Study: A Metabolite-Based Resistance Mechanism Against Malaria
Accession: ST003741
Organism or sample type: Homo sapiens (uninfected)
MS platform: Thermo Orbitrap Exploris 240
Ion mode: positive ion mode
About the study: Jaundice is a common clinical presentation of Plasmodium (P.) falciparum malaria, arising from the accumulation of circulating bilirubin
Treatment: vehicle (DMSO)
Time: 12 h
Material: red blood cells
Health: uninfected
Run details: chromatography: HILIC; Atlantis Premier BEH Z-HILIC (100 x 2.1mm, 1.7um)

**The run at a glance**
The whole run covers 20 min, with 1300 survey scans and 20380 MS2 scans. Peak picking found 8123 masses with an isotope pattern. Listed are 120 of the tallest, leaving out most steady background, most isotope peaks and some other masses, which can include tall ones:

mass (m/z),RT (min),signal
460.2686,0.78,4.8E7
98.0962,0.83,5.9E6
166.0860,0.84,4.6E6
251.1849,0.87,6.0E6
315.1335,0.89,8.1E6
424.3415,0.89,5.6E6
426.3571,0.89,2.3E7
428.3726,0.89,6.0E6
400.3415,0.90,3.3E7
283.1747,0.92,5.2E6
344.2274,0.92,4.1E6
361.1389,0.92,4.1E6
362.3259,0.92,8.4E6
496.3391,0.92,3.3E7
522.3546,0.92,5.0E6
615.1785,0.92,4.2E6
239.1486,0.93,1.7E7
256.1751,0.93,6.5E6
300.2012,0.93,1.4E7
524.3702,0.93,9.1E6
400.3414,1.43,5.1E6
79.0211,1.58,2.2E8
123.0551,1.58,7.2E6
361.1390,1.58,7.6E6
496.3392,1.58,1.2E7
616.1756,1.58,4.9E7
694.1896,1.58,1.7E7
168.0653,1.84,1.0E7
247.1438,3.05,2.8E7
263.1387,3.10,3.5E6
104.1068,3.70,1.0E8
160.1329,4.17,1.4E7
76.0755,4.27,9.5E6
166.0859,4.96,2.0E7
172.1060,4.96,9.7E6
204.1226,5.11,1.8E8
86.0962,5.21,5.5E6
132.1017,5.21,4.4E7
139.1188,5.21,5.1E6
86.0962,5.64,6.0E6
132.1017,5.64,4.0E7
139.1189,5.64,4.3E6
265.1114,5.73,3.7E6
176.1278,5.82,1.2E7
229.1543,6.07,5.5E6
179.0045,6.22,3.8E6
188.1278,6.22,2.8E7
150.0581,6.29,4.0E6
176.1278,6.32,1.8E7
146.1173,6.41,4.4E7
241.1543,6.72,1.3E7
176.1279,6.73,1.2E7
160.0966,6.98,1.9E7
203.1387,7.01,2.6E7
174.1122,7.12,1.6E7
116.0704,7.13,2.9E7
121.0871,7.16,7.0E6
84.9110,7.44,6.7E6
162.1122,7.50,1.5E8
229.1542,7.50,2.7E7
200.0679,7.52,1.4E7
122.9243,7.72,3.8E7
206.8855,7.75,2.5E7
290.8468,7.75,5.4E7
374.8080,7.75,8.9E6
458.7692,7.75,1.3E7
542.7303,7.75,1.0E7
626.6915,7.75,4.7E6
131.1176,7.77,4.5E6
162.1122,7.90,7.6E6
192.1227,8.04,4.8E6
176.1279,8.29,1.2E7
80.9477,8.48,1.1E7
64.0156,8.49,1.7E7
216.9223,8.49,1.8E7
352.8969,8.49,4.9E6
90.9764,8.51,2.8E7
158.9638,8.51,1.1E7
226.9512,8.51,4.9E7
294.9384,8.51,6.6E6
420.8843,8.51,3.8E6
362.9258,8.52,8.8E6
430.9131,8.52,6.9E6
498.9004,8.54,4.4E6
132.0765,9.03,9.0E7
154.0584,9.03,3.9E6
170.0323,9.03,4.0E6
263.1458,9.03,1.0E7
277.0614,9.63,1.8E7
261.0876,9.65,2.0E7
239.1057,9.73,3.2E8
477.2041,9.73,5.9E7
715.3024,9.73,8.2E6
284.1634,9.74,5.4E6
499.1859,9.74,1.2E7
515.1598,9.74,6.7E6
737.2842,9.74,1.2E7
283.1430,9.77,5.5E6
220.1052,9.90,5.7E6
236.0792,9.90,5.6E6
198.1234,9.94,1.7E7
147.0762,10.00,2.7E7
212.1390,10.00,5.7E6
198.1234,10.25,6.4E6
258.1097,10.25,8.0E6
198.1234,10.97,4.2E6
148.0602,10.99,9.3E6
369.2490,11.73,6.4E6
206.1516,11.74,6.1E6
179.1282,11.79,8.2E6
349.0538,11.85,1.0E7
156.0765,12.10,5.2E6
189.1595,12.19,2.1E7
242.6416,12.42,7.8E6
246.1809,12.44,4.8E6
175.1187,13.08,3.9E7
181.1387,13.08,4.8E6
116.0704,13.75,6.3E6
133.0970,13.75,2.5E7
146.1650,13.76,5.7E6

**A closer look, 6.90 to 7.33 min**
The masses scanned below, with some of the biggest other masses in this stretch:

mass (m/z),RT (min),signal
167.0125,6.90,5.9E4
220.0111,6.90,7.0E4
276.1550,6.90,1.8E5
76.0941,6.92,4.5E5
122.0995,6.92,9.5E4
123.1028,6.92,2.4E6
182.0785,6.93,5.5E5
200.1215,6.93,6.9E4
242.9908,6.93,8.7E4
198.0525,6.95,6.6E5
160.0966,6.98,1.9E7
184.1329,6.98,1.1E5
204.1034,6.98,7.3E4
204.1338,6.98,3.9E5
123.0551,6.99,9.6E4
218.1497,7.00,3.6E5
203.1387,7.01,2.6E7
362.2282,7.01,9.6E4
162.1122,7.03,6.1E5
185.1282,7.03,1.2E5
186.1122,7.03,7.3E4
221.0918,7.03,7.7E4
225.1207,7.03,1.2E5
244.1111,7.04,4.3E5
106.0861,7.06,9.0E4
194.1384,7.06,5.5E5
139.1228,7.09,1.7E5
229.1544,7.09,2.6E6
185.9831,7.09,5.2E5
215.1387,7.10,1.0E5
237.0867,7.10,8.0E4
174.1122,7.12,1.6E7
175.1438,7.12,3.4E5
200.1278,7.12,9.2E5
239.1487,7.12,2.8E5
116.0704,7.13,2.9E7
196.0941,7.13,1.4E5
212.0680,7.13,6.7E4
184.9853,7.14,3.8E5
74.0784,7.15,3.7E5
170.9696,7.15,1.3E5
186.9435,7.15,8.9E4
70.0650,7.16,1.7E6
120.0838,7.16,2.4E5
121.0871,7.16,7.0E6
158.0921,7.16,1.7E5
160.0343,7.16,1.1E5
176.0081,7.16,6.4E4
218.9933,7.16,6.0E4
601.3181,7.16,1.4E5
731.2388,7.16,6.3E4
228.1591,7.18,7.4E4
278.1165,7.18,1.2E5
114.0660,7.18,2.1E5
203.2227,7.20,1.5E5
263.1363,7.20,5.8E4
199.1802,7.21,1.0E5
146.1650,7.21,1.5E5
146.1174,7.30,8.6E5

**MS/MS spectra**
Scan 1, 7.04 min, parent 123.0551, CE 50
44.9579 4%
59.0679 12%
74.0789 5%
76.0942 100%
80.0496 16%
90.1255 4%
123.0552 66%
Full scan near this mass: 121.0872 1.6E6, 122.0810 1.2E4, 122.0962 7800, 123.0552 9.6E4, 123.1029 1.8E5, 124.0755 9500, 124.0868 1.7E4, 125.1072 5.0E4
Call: Tentative composition C6H7N2O+. Much of the strong signal is not assigned to this ion. The spectrum may be mixed.

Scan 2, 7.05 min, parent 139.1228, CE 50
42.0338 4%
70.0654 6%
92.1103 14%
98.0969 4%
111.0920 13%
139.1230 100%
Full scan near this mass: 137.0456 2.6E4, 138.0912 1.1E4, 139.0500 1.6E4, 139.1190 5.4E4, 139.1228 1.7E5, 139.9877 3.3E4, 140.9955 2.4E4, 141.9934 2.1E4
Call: Tentative composition C8H15N2+.
Fragment ions:
42.0338 C2H4N+ (C6H11N lost)
70.0654 C4H8N+ (C4H7N lost)
98.0969 C6H12N+ (C2H3N lost)
111.0920 C6H11N2+ (C2H4 lost)
139.1230 C8H15N2+ (precursor)

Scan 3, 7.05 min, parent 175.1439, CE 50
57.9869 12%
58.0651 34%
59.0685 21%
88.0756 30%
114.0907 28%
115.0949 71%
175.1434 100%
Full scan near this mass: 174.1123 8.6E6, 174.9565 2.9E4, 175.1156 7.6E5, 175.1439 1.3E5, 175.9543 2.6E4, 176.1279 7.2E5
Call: Ion formula C8H19N2O2+; adduct and structure open. The spectrum may be mixed.

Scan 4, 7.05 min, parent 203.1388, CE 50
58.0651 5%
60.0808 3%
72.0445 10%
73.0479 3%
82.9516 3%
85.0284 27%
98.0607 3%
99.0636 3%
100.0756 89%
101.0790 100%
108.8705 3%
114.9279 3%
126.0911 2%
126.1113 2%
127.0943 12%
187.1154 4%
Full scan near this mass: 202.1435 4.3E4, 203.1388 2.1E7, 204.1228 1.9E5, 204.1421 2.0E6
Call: Tentative composition C9H19N2O3+.
Fragment ions:
58.0651 C3H8N+ (C6H11NO3 lost)
72.0445 C3H6NO+ (C6H13NO2 lost)
85.0284 C4H5O2+ (C5H14N2O lost)
100.0756 C5H10NO+ (C4H9NO2 lost)

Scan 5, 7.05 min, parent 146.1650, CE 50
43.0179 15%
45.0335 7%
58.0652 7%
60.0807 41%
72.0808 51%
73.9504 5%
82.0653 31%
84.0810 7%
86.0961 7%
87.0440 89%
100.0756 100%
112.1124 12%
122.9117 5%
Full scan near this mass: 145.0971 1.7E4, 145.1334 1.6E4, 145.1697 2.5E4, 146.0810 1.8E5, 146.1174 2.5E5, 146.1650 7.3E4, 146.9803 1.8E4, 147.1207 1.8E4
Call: [M+H]+ of C7H19N3, probably spermidine, NCCCCNCCCN. Much of the strong signal is not assigned to this ion. The spectrum may be mixed.

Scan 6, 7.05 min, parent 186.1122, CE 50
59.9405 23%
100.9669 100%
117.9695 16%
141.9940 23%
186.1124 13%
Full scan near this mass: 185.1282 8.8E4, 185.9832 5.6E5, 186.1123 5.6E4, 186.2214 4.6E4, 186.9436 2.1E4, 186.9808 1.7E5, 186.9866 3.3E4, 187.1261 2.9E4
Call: Ion formula C9H16NO3+; adduct and structure open. A better scan would help confirm this. Much of the strong signal is not assigned to this ion. The spectrum may be mixed.

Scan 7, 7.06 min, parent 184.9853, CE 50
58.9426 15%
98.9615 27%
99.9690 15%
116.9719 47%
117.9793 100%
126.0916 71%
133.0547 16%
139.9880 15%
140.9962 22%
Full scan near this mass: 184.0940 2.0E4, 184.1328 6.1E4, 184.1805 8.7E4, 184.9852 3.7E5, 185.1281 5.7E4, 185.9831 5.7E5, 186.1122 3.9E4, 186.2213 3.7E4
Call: Likely inorganic or metal-containing ion.

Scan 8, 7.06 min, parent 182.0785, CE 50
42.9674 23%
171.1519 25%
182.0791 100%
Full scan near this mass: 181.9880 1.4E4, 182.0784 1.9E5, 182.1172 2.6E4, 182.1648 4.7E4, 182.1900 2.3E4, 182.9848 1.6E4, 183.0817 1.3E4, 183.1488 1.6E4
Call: Tentative composition C7H13NNaO3+. A better scan would help confirm this.

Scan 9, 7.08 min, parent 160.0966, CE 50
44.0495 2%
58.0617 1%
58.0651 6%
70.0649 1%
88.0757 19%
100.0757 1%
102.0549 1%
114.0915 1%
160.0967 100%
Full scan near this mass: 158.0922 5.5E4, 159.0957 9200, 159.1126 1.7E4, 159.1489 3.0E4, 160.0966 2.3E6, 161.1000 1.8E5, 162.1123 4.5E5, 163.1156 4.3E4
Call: Elutes with scan 8, and the two masses fit one molecule, C7H13NO3, as [M+Na]+ there and [M+H]+ here. [M+H]+ of C7H13NO3, probably Betonicine, C[N+]1(C)CC(O)CC1C(=O)[O-].
Candidates, with the chance of each:
Betonicine, C[N+]1(C)CC(O)CC1C(=O)[O-] as [M+H]+: 83%
4-methyl-1,4-oxazepane-6-carboxylic acid, CN1CCOCC(C(=O)O)C1 as [M+H]+: 5%
4-hydroxy-1,1-dimethyl-3-pyrrolidin-1-iumcarboxylic acid, C[N+]1(C)CC(O)C(C(=O)O)C1 as [M]+: 4%
other: 8%
Fragment ions:
44.0495 C2H6N+ (C5H8O3 lost)
58.0651 C3H8N+ dimethyliminium
88.0757 C4H10NO+ (C3H4O2 lost)
100.0757 C5H10NO+ (C2H4O2 lost)
102.0549 C4H8NO2+ (C3H6O lost)
114.0915 C6H12NO+ (CH2O2 lost)
160.0967 C7H14NO3+ (precursor)

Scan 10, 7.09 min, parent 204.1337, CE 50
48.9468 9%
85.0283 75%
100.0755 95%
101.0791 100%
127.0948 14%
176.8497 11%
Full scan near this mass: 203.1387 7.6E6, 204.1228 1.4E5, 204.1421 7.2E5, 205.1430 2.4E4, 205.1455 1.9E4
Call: Unassigned. The spectrum may be mixed.

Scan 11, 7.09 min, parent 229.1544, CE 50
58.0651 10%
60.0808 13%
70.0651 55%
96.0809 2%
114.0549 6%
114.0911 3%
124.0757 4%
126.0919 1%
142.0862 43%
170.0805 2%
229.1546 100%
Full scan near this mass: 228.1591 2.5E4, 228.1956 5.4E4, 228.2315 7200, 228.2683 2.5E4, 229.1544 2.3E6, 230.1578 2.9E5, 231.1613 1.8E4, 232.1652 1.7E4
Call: [M]+ of C11H21N2O3, probably Tmap, CC(C(=O)N1CCCC1C(=O)[O-])[N+](C)(C)C. Likely class: Carboxylic acids and derivatives.
Candidates for C11H20N2O3 [M]+, with the chance of each:
Tmap, CC(C(=O)N1CCCC1C(=O)[O-])[N+](C)(C)C: 70%
other: 30%
Fragment ions:
58.0651 C3H8N+ (C8H13NO3 lost)
60.0808 C3H10N+ protonated trimethylamine
70.0651 C4H8N+ pyrrolinium (proline/pyrrolidine immonium)
96.0809 C6H10N+ (C5H11NO3 lost)
114.0549 C5H8NO2+ (C6H13NO lost)
114.0911 C6H12NO+ (C5H9NO2 lost)
124.0757 C7H10NO+ (C4H11NO2 lost)
142.0862 C7H12NO2+ (C4H9NO lost)
229.1546 C11H21N2O3+ (precursor)

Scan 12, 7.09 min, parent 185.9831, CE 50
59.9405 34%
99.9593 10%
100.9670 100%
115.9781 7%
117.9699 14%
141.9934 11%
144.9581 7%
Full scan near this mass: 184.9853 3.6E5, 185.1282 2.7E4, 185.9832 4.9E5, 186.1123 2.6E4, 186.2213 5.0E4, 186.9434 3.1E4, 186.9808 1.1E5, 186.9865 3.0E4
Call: Likely inorganic or metal-containing ion.

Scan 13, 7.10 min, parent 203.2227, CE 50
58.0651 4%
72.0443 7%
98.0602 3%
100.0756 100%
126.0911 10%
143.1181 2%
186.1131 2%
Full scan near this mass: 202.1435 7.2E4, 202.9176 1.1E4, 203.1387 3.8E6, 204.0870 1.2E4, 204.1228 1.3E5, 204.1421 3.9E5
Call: Tentative composition C10H27N4+. The spectrum may be mixed.

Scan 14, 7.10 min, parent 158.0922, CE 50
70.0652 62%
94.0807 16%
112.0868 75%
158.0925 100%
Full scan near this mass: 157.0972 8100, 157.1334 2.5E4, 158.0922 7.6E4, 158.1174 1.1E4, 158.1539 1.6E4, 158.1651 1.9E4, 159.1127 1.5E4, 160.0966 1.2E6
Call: C6H12N3O2+; most likely C6H11N3O2 as [M+H]+. No structure assigned. Likely class: Carboxylic acids and derivatives.
Fragment ions:
70.0652 C4H8N+ (C2H4N2O2 lost)
112.0868 C5H10N3+ (CH2O2 lost)
158.0925 C6H12N3O2+ (precursor)

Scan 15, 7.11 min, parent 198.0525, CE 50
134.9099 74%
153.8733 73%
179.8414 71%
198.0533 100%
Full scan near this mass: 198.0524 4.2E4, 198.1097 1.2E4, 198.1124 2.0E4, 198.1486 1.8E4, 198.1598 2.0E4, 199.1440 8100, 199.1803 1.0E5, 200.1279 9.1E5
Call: Appears at about the same time as scan 9, and together they fit one molecule, C7H13NO3, as [M+H]+ there and [M+K]+ here. So this ion is probably C7H13KNO3+.

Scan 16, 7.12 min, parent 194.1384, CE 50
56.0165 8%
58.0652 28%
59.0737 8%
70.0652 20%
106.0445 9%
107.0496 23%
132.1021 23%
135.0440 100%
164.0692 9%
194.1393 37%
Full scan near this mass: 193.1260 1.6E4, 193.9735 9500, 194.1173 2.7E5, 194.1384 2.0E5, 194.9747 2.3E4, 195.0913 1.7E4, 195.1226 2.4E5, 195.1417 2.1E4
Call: Ion formula C8H20NO4+; adduct and structure open. The spectrum may be mixed.

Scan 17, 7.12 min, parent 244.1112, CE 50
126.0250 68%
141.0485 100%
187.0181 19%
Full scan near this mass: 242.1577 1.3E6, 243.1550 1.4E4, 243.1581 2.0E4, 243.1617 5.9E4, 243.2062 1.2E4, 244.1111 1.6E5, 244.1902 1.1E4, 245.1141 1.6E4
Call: Tentative composition C10H18N3O2S+.
Candidates for C10H17N3O2S [M+H]+, with the chance of each:
S-methyl-ergothioneine, CSc1ncc(CC(C(=O)[O-])[N+](C)(C)C)[nH]1: 44%
other: 56%
Fragment ions:
126.0250 C5H6N2S+•
141.0485 C6H9N2S+ (C4H9NO2 lost)

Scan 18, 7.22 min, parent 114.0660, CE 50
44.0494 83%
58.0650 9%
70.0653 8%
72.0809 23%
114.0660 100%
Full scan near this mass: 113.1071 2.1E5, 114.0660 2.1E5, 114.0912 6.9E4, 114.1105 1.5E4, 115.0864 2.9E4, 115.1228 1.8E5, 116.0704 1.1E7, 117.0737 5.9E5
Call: [M+H]+ of C4H7N3O, probably Creatinine, CN1CC(=O)NC1=N. Likely class: Carboxylic acids and derivatives.
Candidates for C4H7N3O [M+H]+, with the chance of each:
Creatinine, CN1CC(=O)NC1=N: 86%
other: 14%
Fragment ions:
44.0494 C2H6N+ (C2H2N2O lost)
58.0650 C3H8N+ (CN2O lost)
114.0660 C4H8N3O+ (precursor)

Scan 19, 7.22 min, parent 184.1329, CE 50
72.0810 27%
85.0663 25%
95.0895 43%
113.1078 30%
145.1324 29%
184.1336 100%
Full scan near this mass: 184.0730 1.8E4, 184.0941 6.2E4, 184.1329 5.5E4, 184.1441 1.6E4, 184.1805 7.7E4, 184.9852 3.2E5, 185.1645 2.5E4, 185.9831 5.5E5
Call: C10H18NO2+; most likely C10H17NO2 as [M+H]+. No structure assigned. Much of the strong signal is not assigned to this ion. The spectrum may be mixed.

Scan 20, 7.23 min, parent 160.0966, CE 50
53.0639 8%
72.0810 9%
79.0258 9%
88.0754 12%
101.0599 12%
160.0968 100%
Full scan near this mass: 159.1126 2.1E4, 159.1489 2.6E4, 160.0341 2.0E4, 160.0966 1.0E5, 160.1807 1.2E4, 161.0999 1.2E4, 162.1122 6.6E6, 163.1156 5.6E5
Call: Appears at about the same time as scan 8, and the two masses fit one molecule, C7H13NO3, as [M+Na]+ there and [M+H]+ here. That would make the ion C7H14NO3+.
Fragment ions:
72.0810 C4H10N+ (C3H4O3 lost)
88.0754 C4H10NO+ (C3H4O2 lost)
101.0599 C5H9O2+ (C2H5NO lost)
160.0968 C7H14NO3+ (precursor)

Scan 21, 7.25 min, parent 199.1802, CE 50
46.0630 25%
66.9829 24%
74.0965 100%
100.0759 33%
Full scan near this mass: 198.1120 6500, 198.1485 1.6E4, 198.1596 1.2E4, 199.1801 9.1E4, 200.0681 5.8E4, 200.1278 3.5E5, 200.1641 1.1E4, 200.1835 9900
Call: C11H23N2O+; most likely C11H22N2O as [M+H]+. No structure assigned. Likely class: Organic carbonic acids and derivatives.
Candidates for C11H22N2O [M+H]+, with the chance of each:
3-cyclohexyl-1,1-diethylurea, CCN(CC)C(=O)NC1CCCCC1: 37%
other: 63%
Fragment ions:
74.0965 C4H12N+ (C7H11NO lost)
100.0759 C5H10NO+ (C6H13N lost)

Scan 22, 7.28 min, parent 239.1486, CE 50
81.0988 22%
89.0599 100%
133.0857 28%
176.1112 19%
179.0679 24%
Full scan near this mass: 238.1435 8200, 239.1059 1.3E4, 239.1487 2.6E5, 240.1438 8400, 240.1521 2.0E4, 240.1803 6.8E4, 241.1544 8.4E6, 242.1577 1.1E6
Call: [M+H]+ of C10H22O6; best candidate, uncertain: pentaethylene glycol, OCCOCCOCCOCCOCCO.
Candidates for C10H22O6 [M+H]+, with the chance of each:
pentaethylene glycol, OCCOCCOCCOCCOCCO: 59%
other: 41%
Fragment ions:
89.0599 C4H9O2+ (C6H14O4 lost)
133.0857 C6H13O3+ (C4H10O3 lost)

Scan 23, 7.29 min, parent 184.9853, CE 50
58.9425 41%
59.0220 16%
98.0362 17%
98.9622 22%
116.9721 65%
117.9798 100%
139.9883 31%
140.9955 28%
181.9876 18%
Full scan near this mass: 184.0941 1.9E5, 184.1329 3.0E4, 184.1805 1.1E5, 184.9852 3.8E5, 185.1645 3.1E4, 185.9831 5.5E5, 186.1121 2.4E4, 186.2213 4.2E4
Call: Likely inorganic or metal-containing ion.

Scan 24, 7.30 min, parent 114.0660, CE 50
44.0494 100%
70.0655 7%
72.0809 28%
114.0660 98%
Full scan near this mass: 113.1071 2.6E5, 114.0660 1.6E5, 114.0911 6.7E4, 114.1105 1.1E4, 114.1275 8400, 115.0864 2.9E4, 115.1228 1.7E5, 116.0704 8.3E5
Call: [M+H]+ of C4H7N3O, probably Creatinine, CN1CC(=O)NC1=N. Likely class: Carboxylic acids and derivatives.
Candidates for C4H7N3O [M+H]+, with the chance of each:
Creatinine, CN1CC(=O)NC1=N: 86%
other: 14%
Fragment ions:
44.0494 C2H6N+ (C2H2N2O lost)
114.0660 C4H8N3O+ (precursor)

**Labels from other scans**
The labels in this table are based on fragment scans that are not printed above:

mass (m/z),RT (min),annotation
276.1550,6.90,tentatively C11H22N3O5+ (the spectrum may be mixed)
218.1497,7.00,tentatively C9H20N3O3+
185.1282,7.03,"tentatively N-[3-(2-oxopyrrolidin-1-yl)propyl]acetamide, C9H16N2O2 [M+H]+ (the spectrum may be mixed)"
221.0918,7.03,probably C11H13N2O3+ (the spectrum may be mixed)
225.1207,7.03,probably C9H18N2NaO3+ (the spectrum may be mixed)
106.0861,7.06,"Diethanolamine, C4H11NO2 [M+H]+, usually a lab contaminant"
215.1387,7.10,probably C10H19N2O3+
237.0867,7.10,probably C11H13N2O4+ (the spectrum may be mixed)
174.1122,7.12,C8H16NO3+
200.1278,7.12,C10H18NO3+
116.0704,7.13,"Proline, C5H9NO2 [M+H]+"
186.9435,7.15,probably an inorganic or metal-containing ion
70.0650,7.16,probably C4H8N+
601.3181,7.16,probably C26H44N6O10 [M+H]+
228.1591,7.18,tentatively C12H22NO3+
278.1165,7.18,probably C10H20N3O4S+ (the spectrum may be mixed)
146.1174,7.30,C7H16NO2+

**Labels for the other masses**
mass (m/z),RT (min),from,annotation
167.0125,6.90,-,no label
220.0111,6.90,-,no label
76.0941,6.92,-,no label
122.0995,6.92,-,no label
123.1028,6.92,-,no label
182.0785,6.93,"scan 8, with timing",probably [M+Na]+ of the molecule that gives 160.0966 (likely Betonicine)
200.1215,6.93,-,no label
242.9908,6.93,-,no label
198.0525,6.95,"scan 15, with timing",probably [M+K]+ of the molecule that gives 160.0966 (likely Betonicine)
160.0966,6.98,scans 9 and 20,"likely Betonicine, C7H13NO3 [M+H]+"
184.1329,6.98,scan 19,probably C10H17NO2 [M+H]+ (the spectrum may be mixed)
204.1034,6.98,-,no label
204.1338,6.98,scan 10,no label
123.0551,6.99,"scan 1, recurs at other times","tentatively C6H7N2O+ (the spectrum may be mixed) (perhaps background, or a peak's tail)"
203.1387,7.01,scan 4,tentatively C9H19N2O3+
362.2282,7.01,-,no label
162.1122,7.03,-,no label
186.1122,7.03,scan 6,probably C9H16NO3+ (the spectrum may be mixed)
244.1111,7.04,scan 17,tentatively C10H18N3O2S+
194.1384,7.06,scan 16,probably C8H20NO4+ (the spectrum may be mixed)
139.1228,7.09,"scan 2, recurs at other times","tentatively C8H15N2+ (perhaps background, or a peak's tail)"
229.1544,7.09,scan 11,"likely Tmap, C11H21N2O3 [M]+"
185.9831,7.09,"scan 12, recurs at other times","probably an inorganic or metal-containing ion (perhaps background, or a peak's tail)"
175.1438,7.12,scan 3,probably C8H19N2O2+ (the spectrum may be mixed)
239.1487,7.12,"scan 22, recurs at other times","tentatively pentaethylene glycol, C10H22O6 [M+H]+, usually a lab contaminant (perhaps background, or a peak's tail)"
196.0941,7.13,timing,probably [M+Na]+ of the molecule that gives 174.1122 (C8H15NO3)
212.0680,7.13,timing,probably [M+K]+ of the molecule that gives 174.1122 (C8H15NO3)
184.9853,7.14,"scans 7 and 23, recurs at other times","probably an inorganic or metal-containing ion (perhaps background, or a peak's tail)"
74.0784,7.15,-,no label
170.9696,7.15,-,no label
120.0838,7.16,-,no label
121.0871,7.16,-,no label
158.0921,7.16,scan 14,probably C6H11N3O2 [M+H]+
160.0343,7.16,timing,probably [M+2Na-H]+ of the molecule that gives 116.0704 (Proline)
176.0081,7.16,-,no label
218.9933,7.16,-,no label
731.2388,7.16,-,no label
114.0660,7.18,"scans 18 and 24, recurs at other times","likely Creatinine, C4H7N3O [M+H]+ (perhaps background, or a peak's tail)"
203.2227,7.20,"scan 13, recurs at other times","tentatively C10H27N4+ (the spectrum may be mixed) (perhaps background, or a peak's tail)"
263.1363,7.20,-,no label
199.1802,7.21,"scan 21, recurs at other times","probably C11H22N2O [M+H]+ (perhaps background, or a peak's tail)"
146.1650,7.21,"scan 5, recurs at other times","likely spermidine, C7H19N3 [M+H]+ (the spectrum may be mixed) (perhaps background, or a peak's tail)"

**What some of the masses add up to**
- At 6.98 min, 3 masses probably come from one molecule, likely Betonicine (C7H13NO3): 160.0966 [M+H]+, 182.0785 [M+Na]+ and 198.0525 [M+K]+.
- At 7.12 min, 3 masses probably come from one molecule, C8H15NO3: 174.1122 [M+H]+, 196.0941 [M+Na]+ and 212.0680 [M+K]+.
- At 7.13 min, 2 masses probably come from one molecule, Proline (C5H9NO2): 116.0704 [M+H]+ and 160.0343 [M+2Na-H]+.